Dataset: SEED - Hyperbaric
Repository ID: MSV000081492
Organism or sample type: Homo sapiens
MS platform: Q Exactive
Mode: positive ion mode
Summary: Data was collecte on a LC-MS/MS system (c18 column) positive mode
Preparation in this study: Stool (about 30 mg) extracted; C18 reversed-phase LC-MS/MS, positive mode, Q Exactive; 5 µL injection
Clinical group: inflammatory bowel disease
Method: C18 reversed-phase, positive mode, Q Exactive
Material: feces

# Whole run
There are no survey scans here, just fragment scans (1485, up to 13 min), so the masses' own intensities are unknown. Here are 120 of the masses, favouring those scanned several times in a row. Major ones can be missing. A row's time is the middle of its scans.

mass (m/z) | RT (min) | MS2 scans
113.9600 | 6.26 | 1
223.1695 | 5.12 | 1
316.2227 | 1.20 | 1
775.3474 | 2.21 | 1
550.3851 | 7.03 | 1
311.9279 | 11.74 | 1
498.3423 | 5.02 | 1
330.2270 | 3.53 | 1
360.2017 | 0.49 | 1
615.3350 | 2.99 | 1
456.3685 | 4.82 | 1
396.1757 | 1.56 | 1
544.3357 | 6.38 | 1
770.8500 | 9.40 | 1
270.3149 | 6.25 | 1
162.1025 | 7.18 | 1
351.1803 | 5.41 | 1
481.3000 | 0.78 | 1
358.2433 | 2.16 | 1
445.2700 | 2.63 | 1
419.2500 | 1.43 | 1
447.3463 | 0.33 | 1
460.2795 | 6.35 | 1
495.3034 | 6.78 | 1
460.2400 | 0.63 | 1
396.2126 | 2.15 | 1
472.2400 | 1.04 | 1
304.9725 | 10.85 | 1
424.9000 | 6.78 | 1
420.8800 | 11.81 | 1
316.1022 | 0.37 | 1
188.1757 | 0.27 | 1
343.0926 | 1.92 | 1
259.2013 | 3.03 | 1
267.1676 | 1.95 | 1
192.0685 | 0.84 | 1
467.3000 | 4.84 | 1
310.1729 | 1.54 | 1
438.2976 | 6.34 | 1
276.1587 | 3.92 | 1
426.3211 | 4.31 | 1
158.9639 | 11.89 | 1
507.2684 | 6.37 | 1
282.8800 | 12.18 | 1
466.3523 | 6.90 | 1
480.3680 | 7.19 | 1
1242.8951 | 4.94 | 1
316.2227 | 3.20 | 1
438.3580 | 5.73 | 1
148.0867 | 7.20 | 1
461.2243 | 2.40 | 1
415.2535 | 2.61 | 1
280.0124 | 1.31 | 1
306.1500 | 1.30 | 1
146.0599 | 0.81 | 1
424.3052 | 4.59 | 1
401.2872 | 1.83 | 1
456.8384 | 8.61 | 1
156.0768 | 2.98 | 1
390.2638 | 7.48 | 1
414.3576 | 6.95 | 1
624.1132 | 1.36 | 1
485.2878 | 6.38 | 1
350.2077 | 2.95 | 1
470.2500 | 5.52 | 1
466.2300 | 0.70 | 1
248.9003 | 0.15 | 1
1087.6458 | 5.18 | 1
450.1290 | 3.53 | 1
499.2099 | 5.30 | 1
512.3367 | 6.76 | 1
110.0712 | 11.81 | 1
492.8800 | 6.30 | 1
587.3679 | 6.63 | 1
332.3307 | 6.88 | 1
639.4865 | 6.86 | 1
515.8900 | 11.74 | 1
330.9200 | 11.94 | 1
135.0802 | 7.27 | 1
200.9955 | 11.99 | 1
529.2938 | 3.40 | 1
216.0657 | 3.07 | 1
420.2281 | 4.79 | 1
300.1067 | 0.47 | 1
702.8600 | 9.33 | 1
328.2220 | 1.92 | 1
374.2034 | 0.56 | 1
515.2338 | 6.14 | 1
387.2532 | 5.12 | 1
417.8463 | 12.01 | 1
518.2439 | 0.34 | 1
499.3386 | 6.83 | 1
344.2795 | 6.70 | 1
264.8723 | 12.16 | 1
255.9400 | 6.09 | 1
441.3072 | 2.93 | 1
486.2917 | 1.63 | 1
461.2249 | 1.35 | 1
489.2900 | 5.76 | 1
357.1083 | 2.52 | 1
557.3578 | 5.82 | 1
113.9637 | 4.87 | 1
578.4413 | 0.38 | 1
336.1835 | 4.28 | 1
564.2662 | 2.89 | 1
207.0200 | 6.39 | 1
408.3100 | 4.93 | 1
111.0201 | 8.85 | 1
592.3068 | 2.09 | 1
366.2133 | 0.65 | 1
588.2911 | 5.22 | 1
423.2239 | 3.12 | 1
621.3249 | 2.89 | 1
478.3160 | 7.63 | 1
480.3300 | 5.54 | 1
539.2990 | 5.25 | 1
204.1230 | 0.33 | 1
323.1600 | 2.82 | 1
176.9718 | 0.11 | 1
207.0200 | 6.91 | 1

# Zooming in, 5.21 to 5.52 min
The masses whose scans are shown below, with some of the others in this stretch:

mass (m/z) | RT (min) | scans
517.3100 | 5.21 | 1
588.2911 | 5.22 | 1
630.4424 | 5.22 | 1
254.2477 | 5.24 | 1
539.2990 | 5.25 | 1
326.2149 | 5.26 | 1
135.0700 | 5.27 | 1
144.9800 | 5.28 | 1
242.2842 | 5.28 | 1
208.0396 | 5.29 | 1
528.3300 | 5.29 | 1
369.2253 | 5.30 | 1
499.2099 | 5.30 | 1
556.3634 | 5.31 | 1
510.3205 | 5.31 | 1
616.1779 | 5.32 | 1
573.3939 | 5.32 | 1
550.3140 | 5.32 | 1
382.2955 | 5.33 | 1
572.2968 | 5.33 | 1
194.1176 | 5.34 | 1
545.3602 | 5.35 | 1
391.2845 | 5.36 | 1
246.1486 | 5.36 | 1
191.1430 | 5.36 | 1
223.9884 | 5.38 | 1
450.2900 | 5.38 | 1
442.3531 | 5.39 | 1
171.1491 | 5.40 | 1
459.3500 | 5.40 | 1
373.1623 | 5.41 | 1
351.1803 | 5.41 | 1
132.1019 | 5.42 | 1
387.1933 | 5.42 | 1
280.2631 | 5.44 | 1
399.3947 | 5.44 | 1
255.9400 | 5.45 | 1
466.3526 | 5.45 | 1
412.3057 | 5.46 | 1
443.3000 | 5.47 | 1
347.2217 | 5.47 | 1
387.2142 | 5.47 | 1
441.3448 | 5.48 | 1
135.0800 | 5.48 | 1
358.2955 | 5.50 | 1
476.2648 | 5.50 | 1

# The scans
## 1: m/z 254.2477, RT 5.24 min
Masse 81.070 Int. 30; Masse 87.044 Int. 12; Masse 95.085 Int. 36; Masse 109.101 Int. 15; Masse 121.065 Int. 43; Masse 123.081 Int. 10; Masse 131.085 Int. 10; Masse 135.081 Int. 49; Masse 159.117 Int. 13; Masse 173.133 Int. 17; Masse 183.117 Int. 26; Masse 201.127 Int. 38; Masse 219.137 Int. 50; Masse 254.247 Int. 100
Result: Ion formula probably C16H32NO+.

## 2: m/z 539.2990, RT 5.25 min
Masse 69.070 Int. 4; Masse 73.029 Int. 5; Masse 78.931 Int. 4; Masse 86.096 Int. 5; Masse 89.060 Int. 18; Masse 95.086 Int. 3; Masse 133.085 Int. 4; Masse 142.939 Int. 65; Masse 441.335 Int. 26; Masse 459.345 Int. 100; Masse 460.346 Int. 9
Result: Ion C27H48NaO7S+, likely [M+Na]+ of C27H48O7S; structure open. Estimated probability 0.93. Class: Steroids and steroid derivatives.
Assigned peaks: 69.070 = C5H9+ | 73.029 = C3H5O2+ | 441.335 = C27H46NaO3+ (loss of H2O4S) | 459.345 = C27H48NaO4+ (loss of SO3)

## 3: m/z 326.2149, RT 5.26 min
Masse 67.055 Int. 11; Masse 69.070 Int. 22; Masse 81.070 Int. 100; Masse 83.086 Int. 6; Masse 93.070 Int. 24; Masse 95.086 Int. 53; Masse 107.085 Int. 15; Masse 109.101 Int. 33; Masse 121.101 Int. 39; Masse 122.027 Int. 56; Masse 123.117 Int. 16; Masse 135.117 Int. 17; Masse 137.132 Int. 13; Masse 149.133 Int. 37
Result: Likely S-farnesylcysteine, CC(C)=CCCC(C)=CCCC(C)=CCSCC(N)C(=O)O (C18H31NO2S, [M+H]+). Estimated probability 0.70. Class: Prenol lipids.
Assigned peaks: 67.055 = C5H7+ | 69.070 = C5H9+ | 81.070 = C6H9+ | 83.086 = C6H11+ | 93.070 = C7H9+ | 95.086 = C7H11+ | 107.085 = C8H11+ | 109.101 = C8H13+ | 121.101 = C9H13+ | 122.027 = C3H8NO2S+ | 123.117 = C9H15+ | 135.117 = C10H15+ (loss of C8H17NO2S) | 137.132 = C10H17+ (loss of C8H15NO2S) | 149.133 = C11H17+ (loss of C7H15NO2S)
Structure candidates for C18H31NO2S [M+H]+, most likely first: S-farnesylcysteine, CC(C)=CCCC(C)=CCCC(C)=CCSCC(N)C(=O)O, p=0.70 | CC(C)=CCCC(C)=CCCC(C)=CCNC(CS)C(=O)O, p=0.08 | not listed, p=0.22

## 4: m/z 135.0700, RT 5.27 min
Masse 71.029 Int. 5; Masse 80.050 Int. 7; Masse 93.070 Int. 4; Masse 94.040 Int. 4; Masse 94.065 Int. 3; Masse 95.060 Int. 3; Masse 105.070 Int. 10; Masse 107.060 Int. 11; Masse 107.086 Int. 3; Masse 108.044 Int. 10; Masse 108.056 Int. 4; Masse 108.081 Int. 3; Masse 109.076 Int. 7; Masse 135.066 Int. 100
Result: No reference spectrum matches. No formula scored well.

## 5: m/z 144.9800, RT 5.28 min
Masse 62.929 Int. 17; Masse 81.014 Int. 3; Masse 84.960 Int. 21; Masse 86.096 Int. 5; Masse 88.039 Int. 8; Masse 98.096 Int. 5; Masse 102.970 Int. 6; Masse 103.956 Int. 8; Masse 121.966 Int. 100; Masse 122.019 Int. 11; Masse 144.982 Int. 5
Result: Likely inorganic or metal-containing ion. Estimated probability 0.80.

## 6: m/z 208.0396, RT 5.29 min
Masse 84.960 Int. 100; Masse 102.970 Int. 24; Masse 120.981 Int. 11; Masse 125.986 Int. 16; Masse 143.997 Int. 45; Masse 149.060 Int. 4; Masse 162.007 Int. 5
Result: Reads as calcium adduct ion (CaC7H10N3O2+). Estimated probability 0.80.

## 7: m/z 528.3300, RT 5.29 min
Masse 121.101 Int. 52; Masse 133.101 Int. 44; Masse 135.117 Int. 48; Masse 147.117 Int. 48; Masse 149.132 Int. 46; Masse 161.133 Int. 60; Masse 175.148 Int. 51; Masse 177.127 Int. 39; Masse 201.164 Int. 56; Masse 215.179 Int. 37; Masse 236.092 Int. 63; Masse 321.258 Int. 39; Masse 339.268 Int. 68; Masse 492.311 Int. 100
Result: Ion C31H46NO6+, likely [M+H]+ of C31H45NO6; structure open. Estimated probability 0.88. Class: Steroids and steroid derivatives.
Assigned peaks: 121.101 = C9H13+ | 133.101 = C10H13+ | 135.117 = C10H15+ | 147.117 = C11H15+ | 149.132 = C11H17+ | 161.133 = C12H17+ | 175.148 = C13H19+ | 177.127 = C12H17O+ | 201.164 = C15H21+ | 215.179 = C16H23+ | 236.092 = C12H14NO4+ | 321.258 = C24H33+ | 339.268 = C24H35O+ (loss of C7H11NO5) | 492.311 = C31H42NO4+ (loss of 2 H2O)
Structure candidates for C31H45NO6 [M+H]+, most likely first: CC(CCC(=O)Nc1ccc(O)c(C(=O)O)c1)C1CCC2C3CCC4CC(O)CCC4(C)C3CC(O)C12C (in silico), p=0.15 | CC(CCC(=O)Nc1ccc(O)c(C(=O)O)c1)C1CCC2C3C(O)CC4CC(O)CCC4(C)C3CCC12C, p=0.06 | not listed, p=0.79

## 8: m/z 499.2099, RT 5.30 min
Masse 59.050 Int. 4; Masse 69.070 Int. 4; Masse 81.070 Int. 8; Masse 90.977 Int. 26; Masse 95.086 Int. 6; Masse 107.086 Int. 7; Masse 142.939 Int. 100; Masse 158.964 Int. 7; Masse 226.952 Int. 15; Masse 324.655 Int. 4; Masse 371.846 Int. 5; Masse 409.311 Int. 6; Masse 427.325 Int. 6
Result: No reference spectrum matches. No formula scored well. Fragments with one fitting formula: 107.086 C8H11+, 95.086 C7H11+, 81.070 C6H9+.

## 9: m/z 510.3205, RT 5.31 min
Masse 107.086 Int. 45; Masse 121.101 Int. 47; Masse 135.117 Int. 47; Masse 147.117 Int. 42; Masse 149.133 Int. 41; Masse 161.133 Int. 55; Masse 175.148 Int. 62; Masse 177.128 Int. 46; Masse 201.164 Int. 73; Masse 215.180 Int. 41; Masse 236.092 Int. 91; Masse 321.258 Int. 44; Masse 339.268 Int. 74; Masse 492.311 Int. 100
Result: Comes out with scan 7, and the two masses fit one molecule, C31H45NO6, as [M+H]+ there and [M+H-H2O]+ here. So this ion is probably C31H44NO5+.
Assigned peaks: 107.086 = C8H11+ | 121.101 = C9H13+ | 135.117 = C10H15+ | 147.117 = C11H15+ | 149.133 = C11H17+ | 161.133 = C12H17+ | 175.148 = C13H19+ | 177.128 = C12H17O+ | 201.164 = C15H21+ | 215.180 = C16H23+ | 236.092 = C12H14NO4+ | 321.258 = C24H33+ (loss of C7H11NO5) | 339.268 = C24H35O+ (loss of C7H9NO4) | 492.311 = C31H42NO4+ (loss of H2O)

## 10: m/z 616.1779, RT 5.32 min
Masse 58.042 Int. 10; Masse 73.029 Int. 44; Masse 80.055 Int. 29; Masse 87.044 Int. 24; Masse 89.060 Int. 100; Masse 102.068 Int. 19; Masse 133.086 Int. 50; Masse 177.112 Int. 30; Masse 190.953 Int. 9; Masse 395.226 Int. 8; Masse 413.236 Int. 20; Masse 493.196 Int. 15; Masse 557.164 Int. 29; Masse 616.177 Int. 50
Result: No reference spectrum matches. No formula scored well. Fragments with one fitting formula: 89.060 C4H9O2+, 87.044 C4H7O2+, 73.029 C3H5O2+. Often a marker: 89.060 (polyethylene glycol unit); isomers are possible.

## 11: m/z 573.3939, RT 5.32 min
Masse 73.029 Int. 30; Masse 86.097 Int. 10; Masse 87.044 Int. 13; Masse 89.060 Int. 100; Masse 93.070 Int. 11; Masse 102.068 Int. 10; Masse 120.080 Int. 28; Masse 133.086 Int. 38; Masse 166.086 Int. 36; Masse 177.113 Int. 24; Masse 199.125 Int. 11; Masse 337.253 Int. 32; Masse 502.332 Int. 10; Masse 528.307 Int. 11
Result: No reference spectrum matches. No formula scored well. Fragments with one fitting formula: 120.080 C8H10N+, 93.070 C7H9+, 89.060 C4H9O2+, 87.044 C4H7O2+, 86.097 C5H12N+, 73.029 C3H5O2+. Often a marker: 120.080 (phenylalanine immonium), 89.060 (polyethylene glycol unit); isomers are possible.

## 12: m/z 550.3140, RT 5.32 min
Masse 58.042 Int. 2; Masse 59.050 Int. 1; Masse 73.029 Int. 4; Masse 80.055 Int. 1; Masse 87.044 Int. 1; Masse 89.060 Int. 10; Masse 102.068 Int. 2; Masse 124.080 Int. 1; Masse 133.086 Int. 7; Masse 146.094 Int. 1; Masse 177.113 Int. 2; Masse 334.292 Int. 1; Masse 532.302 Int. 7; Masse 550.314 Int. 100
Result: Comes out with scan 7, and together they fit one molecule, C31H45NO6, as [M+H]+ there and [M+Na]+ here. So this ion is probably C31H45NNaO6+.
Assigned peaks: 59.050 = C3H7O+ | 73.029 = C3H5O2+ | 87.044 = C4H7O2+ | 146.094 = C8H13NNa+ | 532.302 = C31H43NNaO5+ (loss of H2O) | 550.314 = precursor

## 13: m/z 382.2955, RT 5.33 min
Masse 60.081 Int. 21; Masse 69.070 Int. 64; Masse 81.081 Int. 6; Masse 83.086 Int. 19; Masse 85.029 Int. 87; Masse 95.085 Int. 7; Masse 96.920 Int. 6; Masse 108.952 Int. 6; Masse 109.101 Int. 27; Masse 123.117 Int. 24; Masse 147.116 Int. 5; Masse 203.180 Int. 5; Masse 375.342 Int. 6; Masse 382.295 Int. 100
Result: Composition C22H40NO4+; not identified further. Estimated probability 1.00.
Assigned peaks: 60.081 = C3H10N+ | 69.070 = C5H9+ | 83.086 = C6H11+ | 85.029 = C4H5O2+ | 95.085 = C7H11+ | 109.101 = C8H13+ | 123.117 = C9H15+ | 147.116 = C11H15+ | 203.180 = C15H23+ (loss of C7H17NO4) | 382.295 = precursor

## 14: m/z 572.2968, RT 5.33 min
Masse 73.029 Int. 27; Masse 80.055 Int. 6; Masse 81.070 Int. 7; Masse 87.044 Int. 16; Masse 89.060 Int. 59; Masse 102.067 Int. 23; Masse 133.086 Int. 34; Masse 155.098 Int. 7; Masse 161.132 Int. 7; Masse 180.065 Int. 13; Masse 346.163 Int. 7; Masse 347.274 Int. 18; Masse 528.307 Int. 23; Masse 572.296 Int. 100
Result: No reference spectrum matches. Formula candidates: C28H47NO9P+, score 0.49; C30H42N3O8+, score 0.17. Mass differences fit CO2 to 528.307. Fragments with one fitting formula: 161.132 C12H17+, 133.086 C6H13O3+, 89.060 C4H9O2+, 87.044 C4H7O2+, 81.070 C6H9+, 73.029 C3H5O2+. Often a marker: 133.086 (polyethylene glycol unit), 89.060 (polyethylene glycol unit); isomers are possible.

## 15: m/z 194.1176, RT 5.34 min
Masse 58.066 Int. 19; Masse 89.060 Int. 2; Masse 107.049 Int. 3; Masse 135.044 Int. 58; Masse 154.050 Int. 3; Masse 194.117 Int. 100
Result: Tentatively (4-carboxyphenyl)methyl-trimethylazanium, C[N+](C)(C)Cc1ccc(C(=O)O)cc1 (C11H16NO2, [M]+). Estimated probability 0.58.
Assigned peaks: 58.066 = C3H8N+ (loss of C8H8O2) | 107.049 = C7H7O+ (loss of C4H9NO) | 135.044 = C8H7O2+ (loss of C3H9N) | 194.117 = precursor
Structure candidates for C11H16NO2 [M]+, most likely first: (4-carboxyphenyl)methyl-trimethylazanium, C[N+](C)(C)Cc1ccc(C(=O)O)cc1, p=0.58 | (3-carboxyphenyl)methyl-trimethylazanium, C[N+](C)(C)Cc1cccc(C(=O)O)c1, p=0.06 | not listed, p=0.36

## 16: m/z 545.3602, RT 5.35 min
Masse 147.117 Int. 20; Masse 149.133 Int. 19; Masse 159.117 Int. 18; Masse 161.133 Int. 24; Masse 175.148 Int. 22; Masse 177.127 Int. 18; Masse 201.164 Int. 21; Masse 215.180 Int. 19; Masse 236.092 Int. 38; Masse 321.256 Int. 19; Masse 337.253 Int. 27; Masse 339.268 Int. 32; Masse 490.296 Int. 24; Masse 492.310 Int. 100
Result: [M+NH4]+ of C31H45NO6; a weak lead is CC(CCC(=O)Nc1ccc(O)c(C(=O)O)c1)C1CCC2C3C(O)CC4CC(O)CCC4(C)C3CCC12C or something close to it. Estimated probability 0.51. Class: Steroids and steroid derivatives.
Assigned peaks: 147.117 = C11H15+ | 149.133 = C11H17+ | 159.117 = C12H15+ | 161.133 = C12H17+ | 175.148 = C13H19+ | 177.127 = C12H17O+ | 201.164 = C15H21+ | 215.180 = C16H23+ | 236.092 = C12H14NO4+ | 321.256 = C24H33+ | 337.253 = C24H33O+ | 339.268 = C24H35O+ | 492.310 = C31H42NO4+ (loss of 2 H2O + NH3)
Structure candidates for C31H45NO6 [M+NH4]+, most likely first: CC(CCC(=O)Nc1ccc(O)c(C(=O)O)c1)C1CCC2C3C(O)CC4CC(O)CCC4(C)C3CCC12C, p=0.22 | not listed, p=0.78

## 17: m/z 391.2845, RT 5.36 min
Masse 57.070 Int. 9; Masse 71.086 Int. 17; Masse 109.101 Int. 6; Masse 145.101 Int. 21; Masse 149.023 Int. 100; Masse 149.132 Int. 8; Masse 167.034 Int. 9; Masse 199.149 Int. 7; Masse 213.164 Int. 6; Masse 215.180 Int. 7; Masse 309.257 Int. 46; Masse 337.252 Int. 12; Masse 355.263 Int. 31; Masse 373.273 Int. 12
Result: [M+H]+ of C24H38O4; probably 12-Ketolithocholic acid, CC(CCC(=O)O)C1CCC2C3CCC4CC(O)CCC4(C)C3CC(=O)C12C or a near isomer. Estimated probability 0.76. Class: Steroids and steroid derivatives.
Assigned peaks: 57.070 = C4H9+ | 71.086 = C5H11+ | 109.101 = C8H13+ | 145.101 = C11H13+ | 149.023 = C8H5O3+ | 149.132 = C11H17+ | 167.034 = C8H7O4+ | 199.149 = C15H19+ (loss of C9H20O4) | 213.164 = C16H21+ (loss of C8H18O4) | 215.180 = C16H23+ (loss of C8H16O4) | 309.257 = C23H33+ | 337.252 = C24H33O+ (loss of 3 H2O) | 355.263 = C24H35O2+ (loss of 2 H2O) | 373.273 = C24H37O3+ (loss of H2O)
Structure candidates for C24H38O4 [M+H]+, most likely first: 12-Ketolithocholic acid, CC(CCC(=O)O)C1CCC2C3CCC4CC(O)CCC4(C)C3CC(=O)C12C, p=0.14 | 3beta-Hydroxy-11-oxo-5beta-cholan-24-oic Acid, CC(CCC(=O)O)C1CCC2C3CCC4CC(O)CCC4(C)C3C(=O)CC12C, p=0.12 | 3alpha,7beta-Dihydroxy-5beta-chol-22-en-24-oic Acid, CC(C=CC(=O)O)C1CCC2C3C(O)CC4CC(O)CCC4(C)C3CCC12C, p=0.06 | 7beta-Hydroxy-12-oxo-5beta-cholan-24-oic Acid, CC(CCC(=O)O)C1CCC2C3C(O)CC4CCCCC4(C)C3CC(=O)C12C, p=0.05 | not listed, p=0.63

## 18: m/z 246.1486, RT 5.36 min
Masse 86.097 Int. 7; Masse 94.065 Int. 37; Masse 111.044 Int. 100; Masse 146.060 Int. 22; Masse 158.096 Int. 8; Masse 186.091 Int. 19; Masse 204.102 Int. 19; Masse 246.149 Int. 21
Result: Ion C15H20NO2+, likely [M+H]+ of C15H19NO2; structure open. Estimated probability 0.82.
Assigned peaks: 86.097 = C5H12N+ (loss of C10H8O2) | 94.065 = C6H8N+ (loss of C9H12O2) | 111.044 = C6H7O2+ (loss of C9H13N) | 146.060 = C9H8NO+ (loss of C6H12O) | 158.096 = C11H12N+ (loss of C4H8O2) | 186.091 = C12H12NO+ (loss of C3H8O) | 204.102 = C12H14NO2+ (loss of C3H6) | 246.149 = precursor

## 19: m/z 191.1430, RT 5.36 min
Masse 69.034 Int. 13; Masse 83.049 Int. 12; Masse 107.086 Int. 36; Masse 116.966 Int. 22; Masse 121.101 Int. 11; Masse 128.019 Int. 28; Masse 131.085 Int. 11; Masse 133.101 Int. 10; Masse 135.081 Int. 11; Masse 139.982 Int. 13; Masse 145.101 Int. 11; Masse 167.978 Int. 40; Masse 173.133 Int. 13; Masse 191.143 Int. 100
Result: Ion C13H19O+, likely [M+H]+ of C13H18O; structure open. Estimated probability 0.71.
Assigned peaks: 69.034 = C4H5O+ (loss of C9H14) | 83.049 = C5H7O+ (loss of C8H12) | 107.086 = C8H11+ (loss of C5H8O) | 121.101 = C9H13+ (loss of C4H6O) | 131.085 = C10H11+ (loss of C3H8O) | 133.101 = C10H13+ (loss of C3H6O) | 135.081 = C9H11O+ (loss of C4H8) | 145.101 = C11H13+ (loss of C2H6O) | 173.133 = C13H17+ (loss of H2O) | 191.143 = precursor
Structure candidates for C13H18O [M+H]+, most likely first: Damascenone, CC=CC(=O)C1=C(C)C=CCC1(C)C, p=0.22 | C=CC1(O)CCC2(C)C=CC1(C)C2=C, p=0.09 | C=C1CC(=O)CC2(C)C(C)=CCCC12, p=0.08 | not listed, p=0.61

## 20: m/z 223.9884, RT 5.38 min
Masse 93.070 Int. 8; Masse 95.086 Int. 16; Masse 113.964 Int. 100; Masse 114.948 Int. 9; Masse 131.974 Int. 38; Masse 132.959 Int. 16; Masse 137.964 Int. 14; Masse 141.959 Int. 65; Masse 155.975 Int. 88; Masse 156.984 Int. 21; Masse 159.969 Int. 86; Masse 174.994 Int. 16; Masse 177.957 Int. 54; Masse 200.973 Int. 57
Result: Likely inorganic or metal-containing ion. Estimated probability 0.80.

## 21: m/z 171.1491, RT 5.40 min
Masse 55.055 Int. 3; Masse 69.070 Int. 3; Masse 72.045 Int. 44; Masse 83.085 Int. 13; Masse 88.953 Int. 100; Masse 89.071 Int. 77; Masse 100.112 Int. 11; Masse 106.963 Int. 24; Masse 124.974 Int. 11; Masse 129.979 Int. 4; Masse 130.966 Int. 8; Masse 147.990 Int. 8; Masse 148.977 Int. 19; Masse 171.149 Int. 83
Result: Ion C9H19N2O+, likely [M+H]+ of C9H18N2O; structure open.

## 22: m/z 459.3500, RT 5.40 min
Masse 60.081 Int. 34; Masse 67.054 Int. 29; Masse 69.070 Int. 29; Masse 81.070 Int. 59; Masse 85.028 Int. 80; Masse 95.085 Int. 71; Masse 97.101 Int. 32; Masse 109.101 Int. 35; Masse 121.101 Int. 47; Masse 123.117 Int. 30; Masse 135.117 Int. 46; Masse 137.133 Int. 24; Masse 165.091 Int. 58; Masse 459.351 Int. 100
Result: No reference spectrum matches. No formula scored well. Fragments with one fitting formula: 137.133 C10H17+, 135.117 C10H15+, 123.117 C9H15+, 121.101 C9H13+, 109.101 C8H13+, 97.101 C7H13+, 95.085 C7H11+, 85.028 C4H5O2+, 81.070 C6H9+, 69.070 C5H9+, 67.054 C5H7+, 60.081 C3H10N+. Often a marker: 85.028 (the acylcarnitine marker); isomers are possible.

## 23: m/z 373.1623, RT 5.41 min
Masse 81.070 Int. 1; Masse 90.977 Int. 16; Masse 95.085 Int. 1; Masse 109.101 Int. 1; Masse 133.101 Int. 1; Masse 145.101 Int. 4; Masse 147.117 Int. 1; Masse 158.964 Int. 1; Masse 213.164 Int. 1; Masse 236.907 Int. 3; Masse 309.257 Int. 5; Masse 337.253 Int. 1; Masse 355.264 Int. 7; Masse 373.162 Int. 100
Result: Composition C19H26NaO6+; not identified further. This ion alone may not settle the call.

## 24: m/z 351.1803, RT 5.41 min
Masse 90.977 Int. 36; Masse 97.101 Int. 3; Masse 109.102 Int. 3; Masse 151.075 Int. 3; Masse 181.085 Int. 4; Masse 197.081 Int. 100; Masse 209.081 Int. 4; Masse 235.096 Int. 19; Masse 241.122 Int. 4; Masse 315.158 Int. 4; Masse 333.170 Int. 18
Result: Ion formula probably C19H27O6+. Estimated probability 0.79.
Assigned peaks: 181.085 = C10H13O3+ (loss of C9H14O3) | 197.081 = C10H13O4+ (loss of C9H14O2) | 209.081 = C11H13O4+ (loss of C8H14O2) | 235.096 = C13H15O4+ (loss of C6H12O2) | 315.158 = C19H23O4+ (loss of 2 H2O) | 333.170 = C19H25O5+ (loss of H2O)

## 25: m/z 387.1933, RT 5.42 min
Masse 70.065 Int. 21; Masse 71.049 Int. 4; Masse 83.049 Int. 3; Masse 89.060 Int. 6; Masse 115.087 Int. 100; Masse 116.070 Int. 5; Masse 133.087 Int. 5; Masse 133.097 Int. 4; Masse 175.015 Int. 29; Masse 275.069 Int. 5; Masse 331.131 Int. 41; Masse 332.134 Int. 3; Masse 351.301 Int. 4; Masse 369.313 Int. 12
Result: Ion formula probably C21H27N2O5+. This scan alone may not settle the call. Estimated probability 0.65.
Assigned peaks: 70.065 = C4H8N+ | 71.049 = C4H7O+ | 115.087 = C5H11N2O+ | 116.070 = C5H10NO2+

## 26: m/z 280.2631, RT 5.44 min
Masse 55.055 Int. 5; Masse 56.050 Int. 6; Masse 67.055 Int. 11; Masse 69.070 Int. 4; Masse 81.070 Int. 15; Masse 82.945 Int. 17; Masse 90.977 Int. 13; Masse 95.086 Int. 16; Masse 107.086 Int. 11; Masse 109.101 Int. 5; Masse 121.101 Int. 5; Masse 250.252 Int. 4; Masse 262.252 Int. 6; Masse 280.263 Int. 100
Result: Ion formula probably C18H34NO+. Estimated probability 0.77.
Assigned peaks: 55.055 = C4H7+ | 56.050 = C3H6N+ | 67.055 = C5H7+ | 69.070 = C5H9+ | 81.070 = C6H9+ (loss of C12H25NO) | 95.086 = C7H11+ (loss of C11H23NO) | 107.086 = C8H11+ (loss of C10H23NO) | 109.101 = C8H13+ (loss of C10H21NO) | 121.101 = C9H13+ (loss of C9H21NO) | 250.252 = C17H32N+ (loss of CH2O) | 262.252 = C18H32N+ (loss of H2O) | 280.263 = precursor

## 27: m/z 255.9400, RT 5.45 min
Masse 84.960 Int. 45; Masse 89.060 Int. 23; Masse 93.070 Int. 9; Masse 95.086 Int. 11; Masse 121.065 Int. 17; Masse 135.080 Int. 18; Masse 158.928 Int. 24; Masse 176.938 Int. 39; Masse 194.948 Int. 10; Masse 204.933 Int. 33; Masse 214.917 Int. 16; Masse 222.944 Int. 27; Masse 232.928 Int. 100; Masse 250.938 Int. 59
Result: Likely inorganic or metal-containing ion. Estimated probability 0.80.

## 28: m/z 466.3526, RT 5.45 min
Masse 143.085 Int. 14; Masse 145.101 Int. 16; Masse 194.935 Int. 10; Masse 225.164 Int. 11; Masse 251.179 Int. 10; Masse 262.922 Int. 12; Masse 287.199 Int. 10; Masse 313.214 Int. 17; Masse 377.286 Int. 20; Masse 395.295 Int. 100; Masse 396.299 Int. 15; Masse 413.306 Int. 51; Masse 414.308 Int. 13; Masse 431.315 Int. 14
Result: Ion C27H48NO5+, likely [M+NH4]+ of C27H44O5; structure open. Estimated probability 0.96. Class: Steroids and steroid derivatives.
Assigned peaks: 143.085 = C11H11+ | 145.101 = C11H13+ | 225.164 = C17H21+ | 251.179 = C19H23+ | 395.295 = C27H39O2+ | 413.306 = C27H41O3+ (loss of 2 H2O + NH3) | 431.315 = C27H43O4+ (loss of H2O + NH3)
Structure candidates for C27H44O5 [M+NH4]+, most likely first: 3alpha,12alpha-Dihydroxy-7-oxo-5beta-cholestan-26-oic acid, CC(CCCC(C)C1CCC2C3C(=O)CC4CC(O)CCC4(C)C3CC(O)C12C)C(=O)O, p=0.15 | CC1(C)CCC(C(C)(O)C2CCC3(O)C4=CCC5CC(O)C(O)CC5(C)C4CCC23C)O1, p=0.04 | not listed, p=0.81

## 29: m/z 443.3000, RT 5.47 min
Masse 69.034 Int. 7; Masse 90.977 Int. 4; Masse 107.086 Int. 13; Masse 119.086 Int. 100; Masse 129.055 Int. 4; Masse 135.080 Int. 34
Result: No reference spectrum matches. Formula candidates: C24H43O7+, score 0.75. If right, neutral C24H42O7, [M+H]+. Assuming C24H43O7+: assigned product ions: 135.080 C9H11O+, 119.086 C9H11+, 107.086 C8H11+, 69.034 C4H5O+.

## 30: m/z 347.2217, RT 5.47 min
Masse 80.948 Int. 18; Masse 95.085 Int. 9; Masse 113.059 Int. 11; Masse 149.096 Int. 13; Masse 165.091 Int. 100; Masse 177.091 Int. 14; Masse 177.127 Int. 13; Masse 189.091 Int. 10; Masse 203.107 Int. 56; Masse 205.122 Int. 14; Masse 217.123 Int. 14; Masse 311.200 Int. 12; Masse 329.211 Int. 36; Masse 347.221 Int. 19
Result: Composition C21H31O4+; not identified further. Estimated probability 1.00.
Assigned peaks: 95.085 = C7H11+ | 113.059 = C6H9O2+ | 149.096 = C10H13O+ (loss of C11H18O3) | 165.091 = C10H13O2+ (loss of C11H18O2) | 177.091 = C11H13O2+ (loss of C10H18O2) | 177.127 = C12H17O+ (loss of C9H14O3) | 189.091 = C12H13O2+ (loss of C9H18O2) | 203.107 = C13H15O2+ (loss of C8H16O2) | 205.122 = C13H17O2+ (loss of C8H14O2) | 217.123 = C14H17O2+ (loss of C7H14O2) | 311.200 = C21H27O2+ (loss of 2 H2O) | 329.211 = C21H29O3+ (loss of H2O) | 347.221 = precursor

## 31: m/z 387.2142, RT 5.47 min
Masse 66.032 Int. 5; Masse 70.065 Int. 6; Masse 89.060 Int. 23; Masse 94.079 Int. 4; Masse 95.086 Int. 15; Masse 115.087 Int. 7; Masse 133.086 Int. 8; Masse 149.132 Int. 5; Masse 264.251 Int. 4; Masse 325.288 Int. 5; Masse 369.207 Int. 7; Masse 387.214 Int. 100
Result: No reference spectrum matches. Formula candidates: C18H31N2O7+, score 0.20. Fragments with one fitting formula: 149.132 C11H17+, 133.086 C6H13O3+, 115.087 C5H11N2O+, 95.086 C7H11+, 89.060 C4H9O2+, 70.065 C4H8N+. Often a marker: 133.086 (polyethylene glycol unit), 89.060 (polyethylene glycol unit), 70.065 (proline immonium); isomers are possible.

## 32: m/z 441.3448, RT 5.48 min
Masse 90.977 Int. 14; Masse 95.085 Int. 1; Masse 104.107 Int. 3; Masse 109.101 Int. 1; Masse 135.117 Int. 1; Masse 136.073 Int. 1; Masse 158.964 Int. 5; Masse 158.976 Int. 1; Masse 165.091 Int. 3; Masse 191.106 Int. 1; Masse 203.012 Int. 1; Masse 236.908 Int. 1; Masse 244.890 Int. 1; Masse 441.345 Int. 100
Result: Composition C26H46N2NaO2+; not identified further. This ion alone may not settle the call.

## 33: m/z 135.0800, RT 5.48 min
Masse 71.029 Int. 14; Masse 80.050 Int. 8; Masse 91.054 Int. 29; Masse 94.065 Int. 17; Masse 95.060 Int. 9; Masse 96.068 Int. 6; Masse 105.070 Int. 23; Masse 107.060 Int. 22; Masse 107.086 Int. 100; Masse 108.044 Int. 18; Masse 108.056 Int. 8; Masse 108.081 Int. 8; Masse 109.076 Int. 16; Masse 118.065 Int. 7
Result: Ion C9H11O+, likely [M+H]+ of C9H10O; structure open. Estimated probability 0.82.
Assigned peaks: 91.054 = C7H7+ (loss of C2H4O) | 105.070 = C8H9+ (loss of CH2O) | 107.086 = C8H11+ (loss of CO)
Structure candidates for C9H10O [M+H]+, most likely first: 2,4-Dimethylbenzaldehyde, Cc1ccc(C=O)c(C)c1, p=0.17 | 3,4-Dimethylbenzaldehyde, Cc1ccc(C=O)cc1C, p=0.08 | not listed, p=0.75

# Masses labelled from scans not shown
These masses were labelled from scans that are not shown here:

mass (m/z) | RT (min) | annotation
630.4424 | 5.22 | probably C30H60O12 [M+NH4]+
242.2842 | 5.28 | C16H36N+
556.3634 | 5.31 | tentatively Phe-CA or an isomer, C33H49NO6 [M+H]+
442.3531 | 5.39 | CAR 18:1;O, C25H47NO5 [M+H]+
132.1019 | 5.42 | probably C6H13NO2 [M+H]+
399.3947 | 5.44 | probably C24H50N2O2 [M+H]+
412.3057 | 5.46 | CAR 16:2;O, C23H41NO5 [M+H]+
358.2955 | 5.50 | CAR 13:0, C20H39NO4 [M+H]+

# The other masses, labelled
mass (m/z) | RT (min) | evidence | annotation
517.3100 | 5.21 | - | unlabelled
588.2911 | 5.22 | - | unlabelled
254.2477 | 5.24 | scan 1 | tentatively C16H32NO+
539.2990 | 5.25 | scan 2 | probably C27H48O7S [M+Na]+
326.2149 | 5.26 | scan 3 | likely S-farnesylcysteine, C18H31NO2S [M+H]+
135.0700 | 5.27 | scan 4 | unlabelled
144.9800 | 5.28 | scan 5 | probably an inorganic or metal-containing ion
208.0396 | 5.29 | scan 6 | probably a calcium adduct ion
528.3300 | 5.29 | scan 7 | probably C31H45NO6 [M+H]+
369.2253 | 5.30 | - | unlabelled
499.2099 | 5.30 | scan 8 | unlabelled
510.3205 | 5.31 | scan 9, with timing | probably [M+H-H2O]+ of the molecule that gives 528.3300 (C31H45NO6)
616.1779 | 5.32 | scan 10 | unlabelled
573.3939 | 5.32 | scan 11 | unlabelled
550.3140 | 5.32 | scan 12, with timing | probably [M+Na]+ of the molecule that gives 545.3602 (C31H45NO6)
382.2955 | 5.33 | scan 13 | C22H40NO4+
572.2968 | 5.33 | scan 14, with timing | probably [M+2Na-H]+ of the molecule that gives 545.3602 (C31H45NO6)
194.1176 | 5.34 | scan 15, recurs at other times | tentatively (4-carboxyphenyl)methyl-trimethylazanium, C11H16NO2 [M]+, usually a lab contaminant (perhaps background, or a peak's tail)
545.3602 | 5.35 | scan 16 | tentatively CC(CCC(=O)Nc1ccc(O)c(C(=O)O)c1)C1CCC2C3C(O)CC4CC(O)CCC4(C)C3CCC12C or an isomer, C31H45NO6 [M+NH4]+
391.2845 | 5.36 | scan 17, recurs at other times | likely 12-Ketolithocholic acid or an isomer, C24H38O4 [M+H]+ (perhaps background, or a peak's tail)
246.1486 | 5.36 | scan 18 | probably C15H19NO2 [M+H]+
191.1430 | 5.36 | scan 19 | probably C13H18O [M+H]+
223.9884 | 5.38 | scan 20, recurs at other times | probably an inorganic or metal-containing ion (perhaps background, or a peak's tail)
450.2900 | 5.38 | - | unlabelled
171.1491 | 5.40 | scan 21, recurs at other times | probably C9H18N2O [M+H]+ (perhaps background, or a peak's tail)
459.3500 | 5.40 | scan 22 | unlabelled
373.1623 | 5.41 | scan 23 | probably C19H26NaO6+
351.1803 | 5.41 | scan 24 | tentatively C19H27O6+
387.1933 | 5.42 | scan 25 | tentatively C21H27N2O5+
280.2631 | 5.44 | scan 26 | tentatively C18H34NO+
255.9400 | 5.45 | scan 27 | probably an inorganic or metal-containing ion
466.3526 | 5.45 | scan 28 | probably C27H44O5 [M+NH4]+
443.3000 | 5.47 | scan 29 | unlabelled
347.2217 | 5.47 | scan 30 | C21H31O4+
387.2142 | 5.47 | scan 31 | unlabelled
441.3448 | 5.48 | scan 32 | probably C26H46N2NaO2+
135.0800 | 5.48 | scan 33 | probably C9H10O [M+H]+
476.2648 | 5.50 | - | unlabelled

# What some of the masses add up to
- At 5.29 min, 2 masses probably come from one molecule, C31H45NO6: 528.3300 [M+H]+ and 510.3205 [M+H-H2O]+.
- At 5.35 min, 3 masses probably come from one molecule, tentatively CC(CCC(=O)Nc1ccc(O)c(C(=O)O)c1)C1CCC2C3C(O)CC4CC(O)CCC4(C)C3CCC12C or an isomer (C31H45NO6): 545.3602 [M+NH4]+, 550.3140 [M+Na]+ and 572.2968 [M+2Na-H]+.